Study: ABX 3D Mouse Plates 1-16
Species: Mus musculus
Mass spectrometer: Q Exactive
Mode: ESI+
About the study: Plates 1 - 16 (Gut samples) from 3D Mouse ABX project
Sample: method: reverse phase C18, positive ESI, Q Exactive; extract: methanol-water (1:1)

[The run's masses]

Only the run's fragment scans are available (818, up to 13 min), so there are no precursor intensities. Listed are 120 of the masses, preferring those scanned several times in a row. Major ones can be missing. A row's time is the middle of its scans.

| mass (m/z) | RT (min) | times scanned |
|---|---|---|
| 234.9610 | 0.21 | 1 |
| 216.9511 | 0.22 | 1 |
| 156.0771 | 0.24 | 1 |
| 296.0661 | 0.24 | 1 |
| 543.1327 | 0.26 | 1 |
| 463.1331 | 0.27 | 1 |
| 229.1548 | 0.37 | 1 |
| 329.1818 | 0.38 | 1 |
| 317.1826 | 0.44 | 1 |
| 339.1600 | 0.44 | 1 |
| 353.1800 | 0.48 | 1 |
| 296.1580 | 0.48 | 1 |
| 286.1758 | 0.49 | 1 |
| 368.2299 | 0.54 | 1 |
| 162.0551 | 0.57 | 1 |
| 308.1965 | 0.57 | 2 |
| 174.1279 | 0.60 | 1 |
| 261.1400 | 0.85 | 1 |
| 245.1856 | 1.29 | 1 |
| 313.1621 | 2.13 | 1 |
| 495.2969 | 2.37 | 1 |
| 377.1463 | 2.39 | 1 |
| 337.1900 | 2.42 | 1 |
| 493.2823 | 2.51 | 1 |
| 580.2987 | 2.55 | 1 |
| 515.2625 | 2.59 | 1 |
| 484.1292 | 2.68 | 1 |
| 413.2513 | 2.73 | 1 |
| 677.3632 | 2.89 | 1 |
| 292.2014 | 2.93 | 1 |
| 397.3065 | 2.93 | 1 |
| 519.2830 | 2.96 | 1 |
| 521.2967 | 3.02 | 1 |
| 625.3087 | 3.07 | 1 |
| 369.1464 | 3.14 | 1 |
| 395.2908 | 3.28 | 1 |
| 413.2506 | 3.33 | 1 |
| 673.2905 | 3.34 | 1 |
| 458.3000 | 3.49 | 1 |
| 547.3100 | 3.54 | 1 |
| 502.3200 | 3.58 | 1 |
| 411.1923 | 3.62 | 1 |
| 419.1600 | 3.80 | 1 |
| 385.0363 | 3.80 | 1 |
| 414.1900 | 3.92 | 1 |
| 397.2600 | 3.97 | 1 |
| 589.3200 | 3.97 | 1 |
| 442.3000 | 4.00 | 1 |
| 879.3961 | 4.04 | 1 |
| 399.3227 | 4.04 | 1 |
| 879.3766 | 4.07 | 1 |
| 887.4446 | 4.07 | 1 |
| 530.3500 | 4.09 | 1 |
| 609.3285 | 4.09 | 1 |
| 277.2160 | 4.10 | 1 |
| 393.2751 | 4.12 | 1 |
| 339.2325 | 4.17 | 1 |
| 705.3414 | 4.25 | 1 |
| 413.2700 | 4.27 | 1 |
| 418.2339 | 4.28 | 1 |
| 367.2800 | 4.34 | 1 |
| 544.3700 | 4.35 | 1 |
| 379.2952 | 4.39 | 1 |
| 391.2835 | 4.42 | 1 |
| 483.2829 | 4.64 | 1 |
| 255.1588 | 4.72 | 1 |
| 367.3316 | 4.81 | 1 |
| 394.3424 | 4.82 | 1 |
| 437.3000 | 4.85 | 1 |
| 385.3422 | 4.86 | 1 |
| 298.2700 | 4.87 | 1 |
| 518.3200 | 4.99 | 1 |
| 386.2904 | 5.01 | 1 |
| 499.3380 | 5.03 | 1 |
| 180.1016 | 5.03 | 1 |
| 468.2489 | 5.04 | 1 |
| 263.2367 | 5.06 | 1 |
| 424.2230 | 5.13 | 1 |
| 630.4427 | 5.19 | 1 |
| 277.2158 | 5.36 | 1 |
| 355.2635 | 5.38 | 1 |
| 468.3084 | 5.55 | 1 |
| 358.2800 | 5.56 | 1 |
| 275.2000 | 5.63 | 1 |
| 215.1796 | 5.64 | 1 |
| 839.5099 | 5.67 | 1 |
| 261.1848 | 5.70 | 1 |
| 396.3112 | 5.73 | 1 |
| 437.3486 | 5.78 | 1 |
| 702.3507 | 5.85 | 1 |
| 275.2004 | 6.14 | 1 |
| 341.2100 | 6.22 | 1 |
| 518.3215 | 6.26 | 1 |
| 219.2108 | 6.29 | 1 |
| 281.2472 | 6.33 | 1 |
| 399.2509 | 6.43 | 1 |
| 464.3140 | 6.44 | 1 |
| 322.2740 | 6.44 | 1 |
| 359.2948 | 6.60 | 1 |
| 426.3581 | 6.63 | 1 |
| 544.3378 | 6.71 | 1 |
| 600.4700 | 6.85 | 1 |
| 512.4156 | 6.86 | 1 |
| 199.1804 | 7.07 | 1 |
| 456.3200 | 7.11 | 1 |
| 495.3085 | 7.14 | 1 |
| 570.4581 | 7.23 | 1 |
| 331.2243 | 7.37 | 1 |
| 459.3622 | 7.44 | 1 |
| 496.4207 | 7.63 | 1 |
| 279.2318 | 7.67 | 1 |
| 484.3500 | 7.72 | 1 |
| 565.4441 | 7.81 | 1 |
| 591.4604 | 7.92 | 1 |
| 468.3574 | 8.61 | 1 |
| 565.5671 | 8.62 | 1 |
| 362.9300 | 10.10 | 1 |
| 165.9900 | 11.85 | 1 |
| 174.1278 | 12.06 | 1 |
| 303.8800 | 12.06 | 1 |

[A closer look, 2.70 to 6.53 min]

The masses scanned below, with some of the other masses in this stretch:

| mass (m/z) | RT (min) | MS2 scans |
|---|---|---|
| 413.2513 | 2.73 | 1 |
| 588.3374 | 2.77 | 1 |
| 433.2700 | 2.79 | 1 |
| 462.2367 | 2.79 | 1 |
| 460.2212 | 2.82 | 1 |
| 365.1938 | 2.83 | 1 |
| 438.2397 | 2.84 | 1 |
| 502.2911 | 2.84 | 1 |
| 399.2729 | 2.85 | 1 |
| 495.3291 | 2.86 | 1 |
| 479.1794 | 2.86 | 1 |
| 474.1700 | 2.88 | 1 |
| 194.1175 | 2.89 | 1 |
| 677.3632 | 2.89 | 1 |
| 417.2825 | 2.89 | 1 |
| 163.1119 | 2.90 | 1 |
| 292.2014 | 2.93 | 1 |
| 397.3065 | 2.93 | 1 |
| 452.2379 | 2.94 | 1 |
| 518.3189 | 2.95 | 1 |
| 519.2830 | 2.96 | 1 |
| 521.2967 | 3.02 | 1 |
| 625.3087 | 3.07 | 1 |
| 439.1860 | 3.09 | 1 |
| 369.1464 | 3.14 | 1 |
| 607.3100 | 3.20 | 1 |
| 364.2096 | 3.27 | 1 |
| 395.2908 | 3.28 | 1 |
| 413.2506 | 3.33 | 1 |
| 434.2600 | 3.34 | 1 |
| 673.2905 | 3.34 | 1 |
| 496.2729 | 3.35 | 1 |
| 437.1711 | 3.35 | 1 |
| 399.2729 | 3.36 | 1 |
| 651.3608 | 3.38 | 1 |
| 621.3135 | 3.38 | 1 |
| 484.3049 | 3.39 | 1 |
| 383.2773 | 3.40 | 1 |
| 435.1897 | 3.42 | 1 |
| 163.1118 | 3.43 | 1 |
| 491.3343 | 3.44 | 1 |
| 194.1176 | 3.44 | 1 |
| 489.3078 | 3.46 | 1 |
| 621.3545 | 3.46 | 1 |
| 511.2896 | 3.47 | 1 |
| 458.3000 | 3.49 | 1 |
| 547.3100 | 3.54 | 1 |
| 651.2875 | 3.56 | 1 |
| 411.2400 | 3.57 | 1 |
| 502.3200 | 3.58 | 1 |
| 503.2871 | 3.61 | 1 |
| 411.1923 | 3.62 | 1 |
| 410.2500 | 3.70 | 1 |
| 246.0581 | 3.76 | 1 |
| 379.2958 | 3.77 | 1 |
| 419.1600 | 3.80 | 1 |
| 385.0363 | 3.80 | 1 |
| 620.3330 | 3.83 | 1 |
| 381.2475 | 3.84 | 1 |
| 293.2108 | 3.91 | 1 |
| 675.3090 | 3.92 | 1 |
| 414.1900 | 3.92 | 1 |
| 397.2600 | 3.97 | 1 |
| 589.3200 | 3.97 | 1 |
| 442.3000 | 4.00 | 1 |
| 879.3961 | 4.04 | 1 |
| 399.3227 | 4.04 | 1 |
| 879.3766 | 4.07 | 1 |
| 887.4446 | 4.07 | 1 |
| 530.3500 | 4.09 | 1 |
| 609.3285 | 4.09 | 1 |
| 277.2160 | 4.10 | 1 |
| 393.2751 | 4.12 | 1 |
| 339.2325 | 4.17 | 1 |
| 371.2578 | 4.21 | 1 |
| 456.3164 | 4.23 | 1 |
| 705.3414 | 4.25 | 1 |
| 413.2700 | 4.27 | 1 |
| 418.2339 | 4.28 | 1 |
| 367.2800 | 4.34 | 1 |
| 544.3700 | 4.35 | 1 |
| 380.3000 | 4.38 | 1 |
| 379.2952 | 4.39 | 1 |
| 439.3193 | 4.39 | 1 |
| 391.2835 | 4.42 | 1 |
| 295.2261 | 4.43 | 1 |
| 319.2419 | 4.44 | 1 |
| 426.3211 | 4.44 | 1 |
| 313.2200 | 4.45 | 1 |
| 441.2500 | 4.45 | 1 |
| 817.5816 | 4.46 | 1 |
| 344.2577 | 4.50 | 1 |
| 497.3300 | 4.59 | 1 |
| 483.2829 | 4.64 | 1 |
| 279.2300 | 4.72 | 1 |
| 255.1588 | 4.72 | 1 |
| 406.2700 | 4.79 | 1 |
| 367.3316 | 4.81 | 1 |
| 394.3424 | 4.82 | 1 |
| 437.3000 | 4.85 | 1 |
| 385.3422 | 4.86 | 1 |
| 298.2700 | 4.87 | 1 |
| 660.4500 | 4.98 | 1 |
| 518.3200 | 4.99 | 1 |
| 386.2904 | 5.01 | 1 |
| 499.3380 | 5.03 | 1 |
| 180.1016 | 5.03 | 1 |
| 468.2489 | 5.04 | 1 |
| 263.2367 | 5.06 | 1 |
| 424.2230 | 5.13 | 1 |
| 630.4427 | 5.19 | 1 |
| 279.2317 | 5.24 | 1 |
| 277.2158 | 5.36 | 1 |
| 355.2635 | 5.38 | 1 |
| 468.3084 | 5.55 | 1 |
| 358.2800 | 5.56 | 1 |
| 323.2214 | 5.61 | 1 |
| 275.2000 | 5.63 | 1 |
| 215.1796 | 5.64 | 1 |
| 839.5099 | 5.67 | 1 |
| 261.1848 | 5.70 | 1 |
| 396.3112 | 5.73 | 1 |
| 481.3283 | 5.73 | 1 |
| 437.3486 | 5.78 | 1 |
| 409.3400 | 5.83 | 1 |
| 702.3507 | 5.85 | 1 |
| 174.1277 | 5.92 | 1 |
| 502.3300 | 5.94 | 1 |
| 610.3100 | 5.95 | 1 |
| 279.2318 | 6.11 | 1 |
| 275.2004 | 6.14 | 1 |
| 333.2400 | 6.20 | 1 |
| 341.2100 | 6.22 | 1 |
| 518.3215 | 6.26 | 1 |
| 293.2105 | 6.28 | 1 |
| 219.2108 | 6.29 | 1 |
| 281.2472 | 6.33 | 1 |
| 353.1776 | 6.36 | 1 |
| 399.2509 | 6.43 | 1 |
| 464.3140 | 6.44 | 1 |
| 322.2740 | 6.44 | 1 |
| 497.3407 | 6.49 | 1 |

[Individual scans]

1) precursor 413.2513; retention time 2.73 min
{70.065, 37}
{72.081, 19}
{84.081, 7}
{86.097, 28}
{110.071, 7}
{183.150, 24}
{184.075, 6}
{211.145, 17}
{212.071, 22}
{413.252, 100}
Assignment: By mass alone: 110.071 C5H8N3+, 86.097 C5H12N+, 84.081 C5H10N+, 72.081 C4H10N+, 70.065 C4H8N+. Possible markers: 110.071 (histidine immonium), 84.081 (lysine or pipecolate immonium), 70.065 (proline immonium). Formula candidates: C18H33N6O5+ 0.13.

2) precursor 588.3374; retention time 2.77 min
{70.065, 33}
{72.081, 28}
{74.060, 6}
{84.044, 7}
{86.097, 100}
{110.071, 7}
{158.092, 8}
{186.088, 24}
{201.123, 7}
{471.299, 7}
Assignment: By mass alone: 158.092 C6H12N3O2+, 86.097 C5H12N+, 84.044 C4H6NO+, 72.081 C4H10N+, 70.065 C4H8N+. Possible markers: 86.097 (leucine or isoleucine immonium), 70.065 (proline immonium). Formula candidates: C28H47N5NaO7+ 0.08.

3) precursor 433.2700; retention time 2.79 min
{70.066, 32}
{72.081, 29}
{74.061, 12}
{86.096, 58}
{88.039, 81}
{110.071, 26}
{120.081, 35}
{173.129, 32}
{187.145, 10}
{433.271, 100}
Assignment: By mass alone: 173.129 C8H17N2O2+, 120.081 C8H10N+, 88.039 C3H6NO2+, 86.096 C5H12N+, 70.066 C4H8N+. Possible markers: 120.081 (phenylalanine immonium), 86.096 (leucine or isoleucine immonium), 70.066 (proline immonium).

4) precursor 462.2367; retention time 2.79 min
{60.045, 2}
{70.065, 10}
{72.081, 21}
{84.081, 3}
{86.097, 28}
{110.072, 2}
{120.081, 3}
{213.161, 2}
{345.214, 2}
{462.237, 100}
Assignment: C25H33N3NaO4+; most likely C25H33N3O4 as [M+Na]+. No structure assigned. Another ion of the same compound would help confirm this.

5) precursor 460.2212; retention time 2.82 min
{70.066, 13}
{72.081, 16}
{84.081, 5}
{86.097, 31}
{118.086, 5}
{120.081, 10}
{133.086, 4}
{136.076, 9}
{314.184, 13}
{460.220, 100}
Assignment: By mass alone: 120.081 C8H10N+, 118.086 C5H12NO2+, 86.097 C5H12N+, 72.081 C4H10N+, 70.066 C4H8N+. Possible markers: 120.081 (phenylalanine immonium), 86.097 (leucine or isoleucine immonium), 70.066 (proline immonium).

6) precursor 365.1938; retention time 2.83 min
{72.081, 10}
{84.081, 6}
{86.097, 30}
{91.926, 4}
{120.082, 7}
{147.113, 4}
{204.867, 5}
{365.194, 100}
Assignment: By mass alone: 147.113 C6H15N2O2+, 120.082 C8H10N+, 86.097 C5H12N+, 84.081 C5H10N+, 72.081 C4H10N+. Possible markers: 120.082 (phenylalanine immonium), 86.097 (leucine or isoleucine immonium), 84.081 (lysine or pipecolate immonium). Formula candidates: C16H25N6O4+ 0.09.

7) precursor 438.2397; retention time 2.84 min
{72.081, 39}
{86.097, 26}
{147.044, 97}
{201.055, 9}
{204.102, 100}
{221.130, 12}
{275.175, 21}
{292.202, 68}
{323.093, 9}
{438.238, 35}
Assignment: Tentative: Dicoumaroyl Spermidine (C25H31N3O4, [M+H]+), O=C(C=Cc1ccc(O)cc1)NCCCCNCCCNC(=O)C=Cc1ccc(O)cc1, or a close isomer. Class: Benzene and substituted derivatives.

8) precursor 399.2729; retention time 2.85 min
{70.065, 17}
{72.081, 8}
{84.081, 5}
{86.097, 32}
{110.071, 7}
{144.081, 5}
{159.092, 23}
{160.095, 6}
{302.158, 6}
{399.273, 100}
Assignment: By mass alone: 159.092 C10H11N2+, 110.071 C5H8N3+, 86.097 C5H12N+, 72.081 C4H10N+, 70.065 C4H8N+. Possible markers: 159.092 (tryptophan immonium), 110.071 (histidine immonium), 86.097 (leucine or isoleucine immonium).

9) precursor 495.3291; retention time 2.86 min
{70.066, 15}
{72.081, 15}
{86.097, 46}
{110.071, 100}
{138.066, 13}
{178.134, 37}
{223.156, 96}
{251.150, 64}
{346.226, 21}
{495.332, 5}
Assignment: C24H43N6O5+; most likely C24H42N6O5 as [M+H]+. No structure assigned.

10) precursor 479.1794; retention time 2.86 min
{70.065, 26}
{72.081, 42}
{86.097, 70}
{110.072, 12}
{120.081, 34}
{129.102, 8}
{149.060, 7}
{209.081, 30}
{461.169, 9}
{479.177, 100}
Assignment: Losses from the precursor: H2O to 461.169. By mass alone: 120.081 C8H10N+, 110.072 C5H8N3+, 86.097 C5H12N+, 72.081 C4H10N+, 70.065 C4H8N+. Possible markers: 120.081 (phenylalanine immonium), 110.072 (histidine immonium), 86.097 (leucine or isoleucine immonium).

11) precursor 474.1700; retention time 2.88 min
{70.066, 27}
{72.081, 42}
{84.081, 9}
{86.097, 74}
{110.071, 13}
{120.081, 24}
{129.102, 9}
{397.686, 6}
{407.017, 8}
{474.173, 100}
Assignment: By mass alone: 120.081 C8H10N+, 110.071 C5H8N3+, 86.097 C5H12N+, 72.081 C4H10N+, 70.066 C4H8N+. Possible markers: 120.081 (phenylalanine immonium), 110.071 (histidine immonium), 86.097 (leucine or isoleucine immonium). Formula candidates: C23H28N3O6S+ 0.17.

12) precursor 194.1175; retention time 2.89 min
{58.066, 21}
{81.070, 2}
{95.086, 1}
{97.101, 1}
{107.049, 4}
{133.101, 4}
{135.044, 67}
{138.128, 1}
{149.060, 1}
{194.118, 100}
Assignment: Losses from the precursor: C3H9N to 135.044. Tentatively (4-carboxyphenyl)methyl-trimethylazanium, C[N+](C)(C)Cc1ccc(C(=O)O)cc1 (C11H16NO2, [M]+).
Candidates for C11H16NO2 [M]+, with the chance of each: (4-carboxyphenyl)methyl-trimethylazanium, C[N+](C)(C)Cc1ccc(C(=O)O)cc1, p=57%; (3-carboxyphenyl)methyl-trimethylazanium, C[N+](C)(C)Cc1cccc(C(=O)O)c1, p=6%; none of these, p=37%

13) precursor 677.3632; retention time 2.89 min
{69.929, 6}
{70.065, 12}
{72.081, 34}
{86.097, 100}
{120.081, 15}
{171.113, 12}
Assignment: By mass alone: 171.113 C8H15N2O2+, 120.081 C8H10N+, 86.097 C5H12N+, 72.081 C4H10N+, 70.065 C4H8N+. Possible markers: 120.081 (phenylalanine immonium), 86.097 (leucine or isoleucine immonium).

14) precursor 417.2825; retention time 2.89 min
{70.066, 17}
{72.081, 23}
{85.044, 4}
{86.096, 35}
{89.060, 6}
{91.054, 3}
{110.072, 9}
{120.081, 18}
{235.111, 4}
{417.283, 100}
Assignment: By mass alone: 120.081 C8H10N+, 89.060 C4H9O2+, 86.096 C5H12N+, 72.081 C4H10N+, 70.066 C4H8N+. Possible markers: 120.081 (phenylalanine immonium), 89.060 (polyethylene glycol unit), 86.096 (leucine or isoleucine immonium).

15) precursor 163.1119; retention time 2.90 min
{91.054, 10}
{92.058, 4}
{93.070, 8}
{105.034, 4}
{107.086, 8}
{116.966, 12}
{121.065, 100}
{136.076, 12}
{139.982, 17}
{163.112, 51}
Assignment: Losses from the precursor: C3H6 to 121.065. C11H15O+; most likely C11H14O as [M+H]+. No structure assigned.
Candidates for C11H14O [M+H]+, with the chance of each: 4'-Isopropylacetophenone, CC(=O)c1ccc(C(C)C)cc1, p=44%; none of these, p=56%

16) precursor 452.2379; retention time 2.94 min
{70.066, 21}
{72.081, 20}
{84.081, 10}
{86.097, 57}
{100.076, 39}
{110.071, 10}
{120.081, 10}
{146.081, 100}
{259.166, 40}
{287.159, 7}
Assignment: C22H34N3O7+; most likely C22H33N3O7 as [M+H]+. No structure assigned. Class: Carboxylic acids and derivatives.

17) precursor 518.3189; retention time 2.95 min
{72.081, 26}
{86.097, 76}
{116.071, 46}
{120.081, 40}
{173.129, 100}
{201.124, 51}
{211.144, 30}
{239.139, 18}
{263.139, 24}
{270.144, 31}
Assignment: Best ion formula, uncertain: C23H44N5O8+. Another ion of the same compound would help confirm this.

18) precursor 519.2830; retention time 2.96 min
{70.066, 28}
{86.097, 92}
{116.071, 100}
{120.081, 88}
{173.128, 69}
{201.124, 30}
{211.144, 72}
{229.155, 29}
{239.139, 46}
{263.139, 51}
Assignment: C26H39N4O7+; most likely C26H38N4O7 as [M+H]+. No structure assigned. Class: Carboxylic acids and derivatives. This scan alone may not settle the call.

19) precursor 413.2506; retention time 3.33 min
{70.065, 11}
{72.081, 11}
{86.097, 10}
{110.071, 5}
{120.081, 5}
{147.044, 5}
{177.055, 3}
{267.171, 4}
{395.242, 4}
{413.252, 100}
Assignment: By mass alone: 120.081 C8H10N+, 110.071 C5H8N3+, 86.097 C5H12N+, 72.081 C4H10N+, 70.065 C4H8N+. Possible markers: 120.081 (phenylalanine immonium), 110.071 (histidine immonium), 86.097 (leucine or isoleucine immonium). Formula candidates: C18H33N6O5+ 0.47.

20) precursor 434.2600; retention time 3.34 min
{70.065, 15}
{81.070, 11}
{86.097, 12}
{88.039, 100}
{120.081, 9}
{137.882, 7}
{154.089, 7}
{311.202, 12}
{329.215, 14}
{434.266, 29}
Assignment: By mass alone: 120.081 C8H10N+, 88.039 C3H6NO2+, 86.097 C5H12N+, 81.070 C6H9+, 70.065 C4H8N+. Possible markers: 70.065 (proline immonium).

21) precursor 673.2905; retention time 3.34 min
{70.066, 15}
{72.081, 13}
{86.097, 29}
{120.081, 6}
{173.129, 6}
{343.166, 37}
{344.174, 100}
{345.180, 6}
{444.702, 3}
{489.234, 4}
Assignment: By mass alone: 173.129 C8H17N2O2+, 120.081 C8H10N+, 86.097 C5H12N+, 72.081 C4H10N+, 70.066 C4H8N+. Possible markers: 86.097 (leucine or isoleucine immonium). Formula candidates: C41H41N2O7+ 0.14.

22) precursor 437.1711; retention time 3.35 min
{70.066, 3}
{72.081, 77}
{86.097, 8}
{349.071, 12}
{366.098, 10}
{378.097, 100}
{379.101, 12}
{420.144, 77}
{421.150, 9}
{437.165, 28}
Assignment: Losses from the precursor: NH3 to 420.144, C3H9N to 378.097. Best ion formula, uncertain: C24H25N2O6+.

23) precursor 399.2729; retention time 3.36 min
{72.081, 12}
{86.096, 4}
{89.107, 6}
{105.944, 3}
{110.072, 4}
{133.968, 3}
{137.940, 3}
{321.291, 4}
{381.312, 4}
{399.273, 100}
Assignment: By mass alone: 89.107 C4H13N2+, 86.096 C5H12N+, 72.081 C4H10N+. Possible markers: 86.096 (leucine or isoleucine immonium).

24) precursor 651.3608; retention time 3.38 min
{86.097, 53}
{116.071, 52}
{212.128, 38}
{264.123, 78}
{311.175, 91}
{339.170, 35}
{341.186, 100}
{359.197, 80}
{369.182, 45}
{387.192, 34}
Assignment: Best ion formula, uncertain: C32H51N4O10+.

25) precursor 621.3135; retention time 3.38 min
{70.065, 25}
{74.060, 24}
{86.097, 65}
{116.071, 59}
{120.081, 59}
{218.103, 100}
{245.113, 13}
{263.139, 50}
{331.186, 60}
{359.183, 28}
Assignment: Best ion formula, uncertain: C30H45N4O10+. Another ion of the same compound would help confirm this.

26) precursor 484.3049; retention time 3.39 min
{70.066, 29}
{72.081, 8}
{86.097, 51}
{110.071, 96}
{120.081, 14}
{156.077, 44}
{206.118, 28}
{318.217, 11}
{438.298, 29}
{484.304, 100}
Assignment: By mass alone: 120.081 C8H10N+, 110.071 C5H8N3+, 86.097 C5H12N+, 72.081 C4H10N+, 70.066 C4H8N+. Possible markers: 120.081 (phenylalanine immonium), 110.071 (histidine immonium), 86.097 (leucine or isoleucine immonium).

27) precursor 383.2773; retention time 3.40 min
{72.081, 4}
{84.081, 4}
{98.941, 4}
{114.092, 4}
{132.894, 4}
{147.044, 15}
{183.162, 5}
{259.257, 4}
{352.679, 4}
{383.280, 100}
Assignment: By mass alone: 114.092 C6H12NO+, 84.081 C5H10N+, 72.081 C4H10N+. Possible markers: 84.081 (lysine or pipecolate immonium).

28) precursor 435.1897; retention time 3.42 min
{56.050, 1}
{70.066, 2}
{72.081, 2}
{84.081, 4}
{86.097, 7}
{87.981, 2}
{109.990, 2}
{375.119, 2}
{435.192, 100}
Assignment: C23H28N2NaO5+; most likely C23H28N2O5 as [M+Na]+. No structure assigned. Class: Cinnamic acids and derivatives. Another ion of the same compound would help confirm this.

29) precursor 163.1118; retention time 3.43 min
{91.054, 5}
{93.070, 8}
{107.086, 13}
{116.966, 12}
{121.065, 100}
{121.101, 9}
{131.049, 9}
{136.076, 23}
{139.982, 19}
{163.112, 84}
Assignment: Losses from the precursor: C3H6 to 121.065. Composition C11H15O+; not identified further. This scan alone may not settle the call.

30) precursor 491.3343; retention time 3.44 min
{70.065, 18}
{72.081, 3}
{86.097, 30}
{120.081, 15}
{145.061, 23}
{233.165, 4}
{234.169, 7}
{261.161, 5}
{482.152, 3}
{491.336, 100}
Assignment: By mass alone: 145.061 C5H9N2O3+, 120.081 C8H10N+, 86.097 C5H12N+, 72.081 C4H10N+, 70.065 C4H8N+. Possible markers: 120.081 (phenylalanine immonium), 86.097 (leucine or isoleucine immonium), 70.065 (proline immonium). Formula candidates: C25H43N6O4+ 0.11.

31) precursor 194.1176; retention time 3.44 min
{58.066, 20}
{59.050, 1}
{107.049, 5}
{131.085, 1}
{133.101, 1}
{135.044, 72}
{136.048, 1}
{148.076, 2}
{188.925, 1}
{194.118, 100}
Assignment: Losses from the precursor: C3H9N to 135.044. Tentatively (4-carboxyphenyl)methyl-trimethylazanium, C[N+](C)(C)Cc1ccc(C(=O)O)cc1 (C11H16NO2, [M]+).
Candidates for C11H16NO2 [M]+, with the chance of each: (4-carboxyphenyl)methyl-trimethylazanium, C[N+](C)(C)Cc1ccc(C(=O)O)cc1, p=58%; (3-carboxyphenyl)methyl-trimethylazanium, C[N+](C)(C)Cc1cccc(C(=O)O)c1, p=6%; none of these, p=36%

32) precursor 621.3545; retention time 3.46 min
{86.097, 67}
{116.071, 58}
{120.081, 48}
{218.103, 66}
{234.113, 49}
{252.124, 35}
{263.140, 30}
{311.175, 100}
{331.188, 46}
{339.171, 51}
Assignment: By mass alone: 120.081 C8H10N+, 116.071 C5H10NO2+, 86.097 C5H12N+. Possible markers: 120.081 (phenylalanine immonium), 86.097 (leucine or isoleucine immonium).

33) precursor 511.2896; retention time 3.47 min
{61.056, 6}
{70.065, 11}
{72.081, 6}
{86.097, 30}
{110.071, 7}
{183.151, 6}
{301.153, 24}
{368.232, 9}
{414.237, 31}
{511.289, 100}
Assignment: Best ion formula, uncertain: C26H40N4NaO5+.

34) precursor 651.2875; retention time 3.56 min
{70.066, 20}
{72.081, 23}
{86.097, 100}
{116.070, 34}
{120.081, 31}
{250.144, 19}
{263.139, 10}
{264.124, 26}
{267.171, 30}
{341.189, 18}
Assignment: By mass alone: 120.081 C8H10N+, 116.070 C5H10NO2+, 86.097 C5H12N+, 72.081 C4H10N+, 70.066 C4H8N+. Possible markers: 120.081 (phenylalanine immonium), 86.097 (leucine or isoleucine immonium), 70.066 (proline immonium).

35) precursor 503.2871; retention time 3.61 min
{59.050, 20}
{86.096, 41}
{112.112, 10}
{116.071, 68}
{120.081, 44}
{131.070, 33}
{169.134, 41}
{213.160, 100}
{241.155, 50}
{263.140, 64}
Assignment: Composition C26H39N4O6+; not identified further.

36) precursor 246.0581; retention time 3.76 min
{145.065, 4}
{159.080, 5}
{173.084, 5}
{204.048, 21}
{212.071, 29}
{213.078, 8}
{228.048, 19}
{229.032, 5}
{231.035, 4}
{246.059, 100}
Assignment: C13H12NO2S+; most likely C13H11NO2S as [M+H]+. No structure assigned.

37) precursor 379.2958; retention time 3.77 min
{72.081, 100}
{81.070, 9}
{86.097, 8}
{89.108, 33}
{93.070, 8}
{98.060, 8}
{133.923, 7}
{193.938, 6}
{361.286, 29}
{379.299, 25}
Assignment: Composition C22H39N2O3+; not identified further.
Candidates for C22H38N2O3 [M+H]+, with the chance of each: CCCCCC(O)C=CC1CCC(=O)C1CC=CCC(=O)NCCCCN (in silico), p=6%; none of these, p=94%

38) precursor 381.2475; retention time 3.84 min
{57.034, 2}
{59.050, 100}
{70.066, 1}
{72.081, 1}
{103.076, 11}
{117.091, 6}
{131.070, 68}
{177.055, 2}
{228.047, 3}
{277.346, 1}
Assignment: C18H37O8+; most likely C18H36O8 as [M+H]+. No structure assigned. Class: Organooxygen compounds.
Candidates for C18H36O8 [M+H]+, with the chance of each: CC(O)COC(C)COC(C)COC(C)COC(C)COC(C)C(=O)O (in silico), p=18%; CC(O)COC(C)COC(C)COC(C)C(=O)OC(C)COC(C)CO, p=5%; CC(O)COC(C)COC(C)COC(C)COC(C)COCCC(=O)O, p=3%; none of these, p=74%

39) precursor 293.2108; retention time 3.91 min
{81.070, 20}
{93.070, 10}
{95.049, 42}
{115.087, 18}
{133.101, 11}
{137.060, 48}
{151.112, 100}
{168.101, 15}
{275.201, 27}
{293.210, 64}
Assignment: Composition C18H29O3+; not identified further.

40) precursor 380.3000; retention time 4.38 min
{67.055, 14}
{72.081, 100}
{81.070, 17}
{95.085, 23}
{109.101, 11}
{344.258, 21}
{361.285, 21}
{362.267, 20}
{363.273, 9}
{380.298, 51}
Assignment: Best ion formula, uncertain: C22H39N2O3+. What was isolated is the M+1 isotope of that ion.

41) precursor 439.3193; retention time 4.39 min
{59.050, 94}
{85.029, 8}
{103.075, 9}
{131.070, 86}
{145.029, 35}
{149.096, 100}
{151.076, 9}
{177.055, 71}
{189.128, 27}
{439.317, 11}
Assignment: By mass alone: 149.096 C10H13O+, 131.070 C6H11O3+, 85.029 C4H5O2+, 59.050 C3H7O+. Formula candidates: C29H43O3+ 0.45; C22H48O6P+ 0.10.

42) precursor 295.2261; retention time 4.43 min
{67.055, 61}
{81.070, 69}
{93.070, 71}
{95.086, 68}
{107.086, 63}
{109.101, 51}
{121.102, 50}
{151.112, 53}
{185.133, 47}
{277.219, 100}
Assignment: Composition C18H31O3+; not identified further. Class: Fatty Acyls.

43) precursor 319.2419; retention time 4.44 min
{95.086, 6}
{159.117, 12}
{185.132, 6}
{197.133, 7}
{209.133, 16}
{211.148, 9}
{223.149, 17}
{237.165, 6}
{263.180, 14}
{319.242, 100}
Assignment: Losses from the precursor: C4H8 to 263.180. Best ion formula, uncertain: C24H31+. This scan alone may not settle the call.

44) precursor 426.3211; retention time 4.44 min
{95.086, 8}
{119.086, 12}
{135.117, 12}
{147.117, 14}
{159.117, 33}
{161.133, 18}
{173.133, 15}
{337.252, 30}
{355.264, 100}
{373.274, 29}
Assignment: Tentative: cholic acid (C24H40O5, [M+NH4]+), CC(CCC(=O)O)C1CCC2C3C(O)CC4CC(O)CCC4(C)C3CC(O)C12C, or a close isomer. Belongs to Lipids and lipid-like molecules / Steroids and steroid derivatives.

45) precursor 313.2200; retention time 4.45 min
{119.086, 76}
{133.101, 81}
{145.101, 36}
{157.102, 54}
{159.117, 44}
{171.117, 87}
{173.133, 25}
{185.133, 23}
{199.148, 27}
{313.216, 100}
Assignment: Formula candidates: C18H33O2S+ 0.09.

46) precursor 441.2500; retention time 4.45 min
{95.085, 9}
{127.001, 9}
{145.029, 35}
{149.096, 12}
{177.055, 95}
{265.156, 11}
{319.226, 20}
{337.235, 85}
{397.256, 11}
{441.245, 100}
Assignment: By mass alone: 95.085 C7H11+. Formula candidates: C24H33N4O4+ 0.16.

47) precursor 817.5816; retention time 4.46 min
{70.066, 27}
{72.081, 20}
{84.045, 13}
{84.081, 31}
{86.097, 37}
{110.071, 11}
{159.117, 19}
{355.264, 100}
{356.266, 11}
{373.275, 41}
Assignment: Elutes with scan 44, and together they fit one molecule, C24H40O5, as [M+NH4]+ there and [2M+H]+ here. Without that clue: By mass alone: 159.117 C12H15+, 86.097 C5H12N+, 84.081 C5H10N+, 72.081 C4H10N+, 70.066 C4H8N+. Possible markers: 86.097 (leucine or isoleucine immonium), 84.081 (lysine or pipecolate immonium), 70.066 (proline immonium).

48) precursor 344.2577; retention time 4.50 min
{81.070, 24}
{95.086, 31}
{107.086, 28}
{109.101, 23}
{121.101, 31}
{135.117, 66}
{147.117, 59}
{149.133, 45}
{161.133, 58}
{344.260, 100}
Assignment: By mass alone: 161.133 C12H17+, 149.133 C11H17+, 147.117 C11H15+, 135.117 C10H15+, 121.101 C9H13+. Formula candidates: C22H34NO2+ 0.86.

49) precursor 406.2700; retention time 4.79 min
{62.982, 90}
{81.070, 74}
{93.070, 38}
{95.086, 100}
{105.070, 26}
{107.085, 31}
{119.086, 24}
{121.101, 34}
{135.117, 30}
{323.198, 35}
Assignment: Best ion formula, uncertain: C22H36N3O4+.

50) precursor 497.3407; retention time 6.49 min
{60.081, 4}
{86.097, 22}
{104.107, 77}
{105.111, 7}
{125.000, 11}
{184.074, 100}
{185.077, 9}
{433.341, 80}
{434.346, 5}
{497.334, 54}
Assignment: Best ion formula, uncertain: C24H51NO7P+. What was isolated is the M+1 isotope of that ion.

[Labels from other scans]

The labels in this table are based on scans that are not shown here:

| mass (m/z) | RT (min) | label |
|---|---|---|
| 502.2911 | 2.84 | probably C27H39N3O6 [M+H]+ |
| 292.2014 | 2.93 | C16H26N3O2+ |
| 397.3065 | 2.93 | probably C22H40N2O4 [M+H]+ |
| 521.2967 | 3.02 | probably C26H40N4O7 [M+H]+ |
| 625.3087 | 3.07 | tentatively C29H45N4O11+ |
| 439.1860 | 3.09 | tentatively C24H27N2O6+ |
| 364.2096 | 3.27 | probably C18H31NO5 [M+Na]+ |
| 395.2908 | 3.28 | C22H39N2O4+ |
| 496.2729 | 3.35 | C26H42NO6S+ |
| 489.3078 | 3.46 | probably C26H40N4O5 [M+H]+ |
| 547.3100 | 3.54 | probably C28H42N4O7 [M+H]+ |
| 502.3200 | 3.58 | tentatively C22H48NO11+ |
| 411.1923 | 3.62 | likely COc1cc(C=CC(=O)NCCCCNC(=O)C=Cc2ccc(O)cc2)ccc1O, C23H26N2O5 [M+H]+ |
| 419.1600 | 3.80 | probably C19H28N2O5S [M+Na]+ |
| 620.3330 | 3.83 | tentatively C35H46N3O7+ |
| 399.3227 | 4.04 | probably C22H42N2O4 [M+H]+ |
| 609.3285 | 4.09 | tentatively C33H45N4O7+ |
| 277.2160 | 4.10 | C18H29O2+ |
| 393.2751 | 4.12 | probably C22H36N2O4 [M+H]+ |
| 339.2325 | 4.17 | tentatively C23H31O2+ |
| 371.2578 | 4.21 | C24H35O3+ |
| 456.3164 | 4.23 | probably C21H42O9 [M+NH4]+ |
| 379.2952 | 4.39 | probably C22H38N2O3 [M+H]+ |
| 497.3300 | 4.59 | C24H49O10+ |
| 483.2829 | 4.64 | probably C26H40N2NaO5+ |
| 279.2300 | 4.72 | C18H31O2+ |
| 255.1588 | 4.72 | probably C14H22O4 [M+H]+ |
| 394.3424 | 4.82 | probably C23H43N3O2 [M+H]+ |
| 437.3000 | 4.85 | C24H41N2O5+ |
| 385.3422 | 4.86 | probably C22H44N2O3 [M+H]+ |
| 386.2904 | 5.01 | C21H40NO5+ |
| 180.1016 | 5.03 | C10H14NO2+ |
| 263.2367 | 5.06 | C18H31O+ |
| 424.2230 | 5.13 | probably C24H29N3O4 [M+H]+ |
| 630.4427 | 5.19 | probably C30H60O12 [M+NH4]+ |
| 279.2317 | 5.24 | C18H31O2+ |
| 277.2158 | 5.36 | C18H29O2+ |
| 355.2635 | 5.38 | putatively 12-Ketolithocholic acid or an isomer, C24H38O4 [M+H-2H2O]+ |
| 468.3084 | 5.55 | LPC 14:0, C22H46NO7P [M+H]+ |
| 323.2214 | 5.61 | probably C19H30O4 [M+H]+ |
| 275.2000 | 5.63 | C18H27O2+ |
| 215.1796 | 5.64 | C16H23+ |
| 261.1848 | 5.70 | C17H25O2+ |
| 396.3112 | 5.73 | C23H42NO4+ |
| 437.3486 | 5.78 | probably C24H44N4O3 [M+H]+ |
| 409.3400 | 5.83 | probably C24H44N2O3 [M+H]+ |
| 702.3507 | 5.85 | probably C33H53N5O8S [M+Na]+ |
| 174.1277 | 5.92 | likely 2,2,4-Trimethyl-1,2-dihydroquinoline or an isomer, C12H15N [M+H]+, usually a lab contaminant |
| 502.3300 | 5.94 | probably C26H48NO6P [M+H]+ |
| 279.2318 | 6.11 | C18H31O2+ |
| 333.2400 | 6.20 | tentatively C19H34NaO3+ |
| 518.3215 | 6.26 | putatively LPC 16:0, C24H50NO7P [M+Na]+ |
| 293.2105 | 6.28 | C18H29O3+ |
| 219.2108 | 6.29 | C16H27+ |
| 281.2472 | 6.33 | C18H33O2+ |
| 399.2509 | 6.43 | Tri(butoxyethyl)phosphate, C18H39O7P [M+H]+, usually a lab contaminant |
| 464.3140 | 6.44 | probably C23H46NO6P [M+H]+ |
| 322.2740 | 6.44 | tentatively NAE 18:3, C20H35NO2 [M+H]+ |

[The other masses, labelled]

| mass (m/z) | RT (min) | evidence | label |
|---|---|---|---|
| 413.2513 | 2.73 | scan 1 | unassigned |
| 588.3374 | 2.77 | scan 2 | unassigned |
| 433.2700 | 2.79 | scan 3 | unassigned |
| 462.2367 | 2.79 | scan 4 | probably C25H33N3O4 [M+Na]+ |
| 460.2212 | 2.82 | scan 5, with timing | probably [M+Na]+ of the molecule that gives 438.2397 (tentatively Dicoumaroyl Spermidine or an isomer) |
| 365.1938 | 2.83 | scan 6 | unassigned |
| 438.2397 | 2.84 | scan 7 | tentatively Dicoumaroyl Spermidine or an isomer, C25H31N3O4 [M+H]+ |
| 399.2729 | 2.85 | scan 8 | unassigned |
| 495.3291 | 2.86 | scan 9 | probably C24H42N6O5 [M+H]+ |
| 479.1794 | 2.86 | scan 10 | unassigned |
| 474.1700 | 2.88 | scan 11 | unassigned |
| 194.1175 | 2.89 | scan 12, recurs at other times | tentatively (4-carboxyphenyl)methyl-trimethylazanium, C11H16NO2 [M]+, usually a lab contaminant (perhaps background, or a peak's tail) |
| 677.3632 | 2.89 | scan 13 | unassigned |
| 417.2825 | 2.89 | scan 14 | unassigned |
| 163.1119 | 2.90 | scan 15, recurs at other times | probably C11H14O [M+H]+ (perhaps background, or a peak's tail) |
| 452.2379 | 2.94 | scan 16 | probably C22H33N3O7 [M+H]+ |
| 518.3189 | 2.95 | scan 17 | tentatively C23H44N5O8+ |
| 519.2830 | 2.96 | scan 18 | probably C26H38N4O7 [M+H]+ |
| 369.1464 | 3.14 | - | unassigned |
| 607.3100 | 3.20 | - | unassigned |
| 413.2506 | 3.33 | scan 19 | unassigned |
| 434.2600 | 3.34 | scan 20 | unassigned |
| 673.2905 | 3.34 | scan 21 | unassigned |
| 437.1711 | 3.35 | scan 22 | tentatively C24H25N2O6+ |
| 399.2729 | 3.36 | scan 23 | unassigned |
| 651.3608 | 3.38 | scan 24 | tentatively C32H51N4O10+ |
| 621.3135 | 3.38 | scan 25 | tentatively C30H45N4O10+ |
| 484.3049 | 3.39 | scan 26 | unassigned |
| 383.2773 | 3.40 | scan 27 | unassigned |
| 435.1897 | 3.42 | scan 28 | probably C23H28N2O5 [M+Na]+ |
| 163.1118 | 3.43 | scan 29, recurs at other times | probably C11H15O+ (perhaps background, or a peak's tail) |
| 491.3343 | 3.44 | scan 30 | unassigned |
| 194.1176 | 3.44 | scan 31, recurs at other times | tentatively (4-carboxyphenyl)methyl-trimethylazanium, C11H16NO2 [M]+, usually a lab contaminant (perhaps background, or a peak's tail) |
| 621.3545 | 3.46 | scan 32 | unassigned |
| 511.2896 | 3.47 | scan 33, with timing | probably [M+Na]+ of the molecule that gives 489.3078 (C26H40N4O5) |
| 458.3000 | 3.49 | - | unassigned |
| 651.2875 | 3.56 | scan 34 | unassigned |
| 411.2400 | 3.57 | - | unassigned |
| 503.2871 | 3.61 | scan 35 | C26H39N4O6+ |
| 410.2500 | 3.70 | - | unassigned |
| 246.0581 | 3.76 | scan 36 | probably C13H11NO2S [M+H]+ |
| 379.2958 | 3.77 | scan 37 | C22H39N2O3+ |
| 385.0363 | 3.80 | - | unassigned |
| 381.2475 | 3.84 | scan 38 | probably C18H36O8 [M+H]+ |
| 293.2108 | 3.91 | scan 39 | C18H29O3+ |
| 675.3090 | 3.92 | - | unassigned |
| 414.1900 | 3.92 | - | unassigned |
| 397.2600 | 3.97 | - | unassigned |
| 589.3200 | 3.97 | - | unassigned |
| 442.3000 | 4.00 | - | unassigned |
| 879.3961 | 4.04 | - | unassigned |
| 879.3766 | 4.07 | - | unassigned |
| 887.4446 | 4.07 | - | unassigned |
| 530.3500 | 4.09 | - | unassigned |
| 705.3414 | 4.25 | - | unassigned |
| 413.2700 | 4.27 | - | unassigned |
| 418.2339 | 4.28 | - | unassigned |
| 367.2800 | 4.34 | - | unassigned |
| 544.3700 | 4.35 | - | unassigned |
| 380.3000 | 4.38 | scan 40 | perhaps an isotope peak of C22H39N2O3+ |
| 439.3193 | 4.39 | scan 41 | unassigned |
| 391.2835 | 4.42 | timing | probably [M+H-H2O]+ of the molecule that gives 426.3211 (tentatively cholic acid or an isomer) |
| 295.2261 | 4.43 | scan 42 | C18H31O3+ |
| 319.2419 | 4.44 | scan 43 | tentatively C24H31+ |
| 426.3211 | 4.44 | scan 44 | tentatively cholic acid or an isomer, C24H40O5 [M+NH4]+ |
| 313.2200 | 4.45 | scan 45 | unassigned |
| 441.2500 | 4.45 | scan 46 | unassigned |
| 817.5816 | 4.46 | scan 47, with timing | probably [2M+H]+ of the molecule that gives 426.3211 (tentatively cholic acid or an isomer) |
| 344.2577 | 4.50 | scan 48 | unassigned |
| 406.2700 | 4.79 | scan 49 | tentatively C22H36N3O4+ |
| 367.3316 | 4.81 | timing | probably [M+H-H2O]+ of the molecule that gives 385.3422 (C22H44N2O3) |
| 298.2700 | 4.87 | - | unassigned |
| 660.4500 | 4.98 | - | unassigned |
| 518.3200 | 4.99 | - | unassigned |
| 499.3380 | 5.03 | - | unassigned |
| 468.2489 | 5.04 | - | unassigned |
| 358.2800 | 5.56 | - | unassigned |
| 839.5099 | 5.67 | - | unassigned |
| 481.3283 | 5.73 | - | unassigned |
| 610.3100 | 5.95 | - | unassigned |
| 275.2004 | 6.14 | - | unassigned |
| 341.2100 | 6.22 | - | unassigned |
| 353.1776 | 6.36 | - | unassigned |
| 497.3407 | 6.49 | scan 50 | perhaps an isotope peak of C24H51NO7P+ |

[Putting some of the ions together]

- At 2.84 min, 2 masses probably come from one molecule, tentatively Dicoumaroyl Spermidine or an isomer (C25H31N3O4): 438.2397 [M+H]+ and 460.2212 [M+Na]+.
- At 3.46 min, 2 masses probably come from one molecule, C26H40N4O5: 489.3078 [M+H]+ and 511.2896 [M+Na]+.
- At 4.44 min, 3 masses probably come from one molecule, tentatively cholic acid or an isomer (C24H40O5): 426.3211 [M+NH4]+, 391.2835 [M+H-H2O]+ and 817.5816 [2M+H]+.
- At 4.86 min, 2 masses probably come from one molecule, C22H44N2O3: 385.3422 [M+H]+ and 367.3316 [M+H-H2O]+.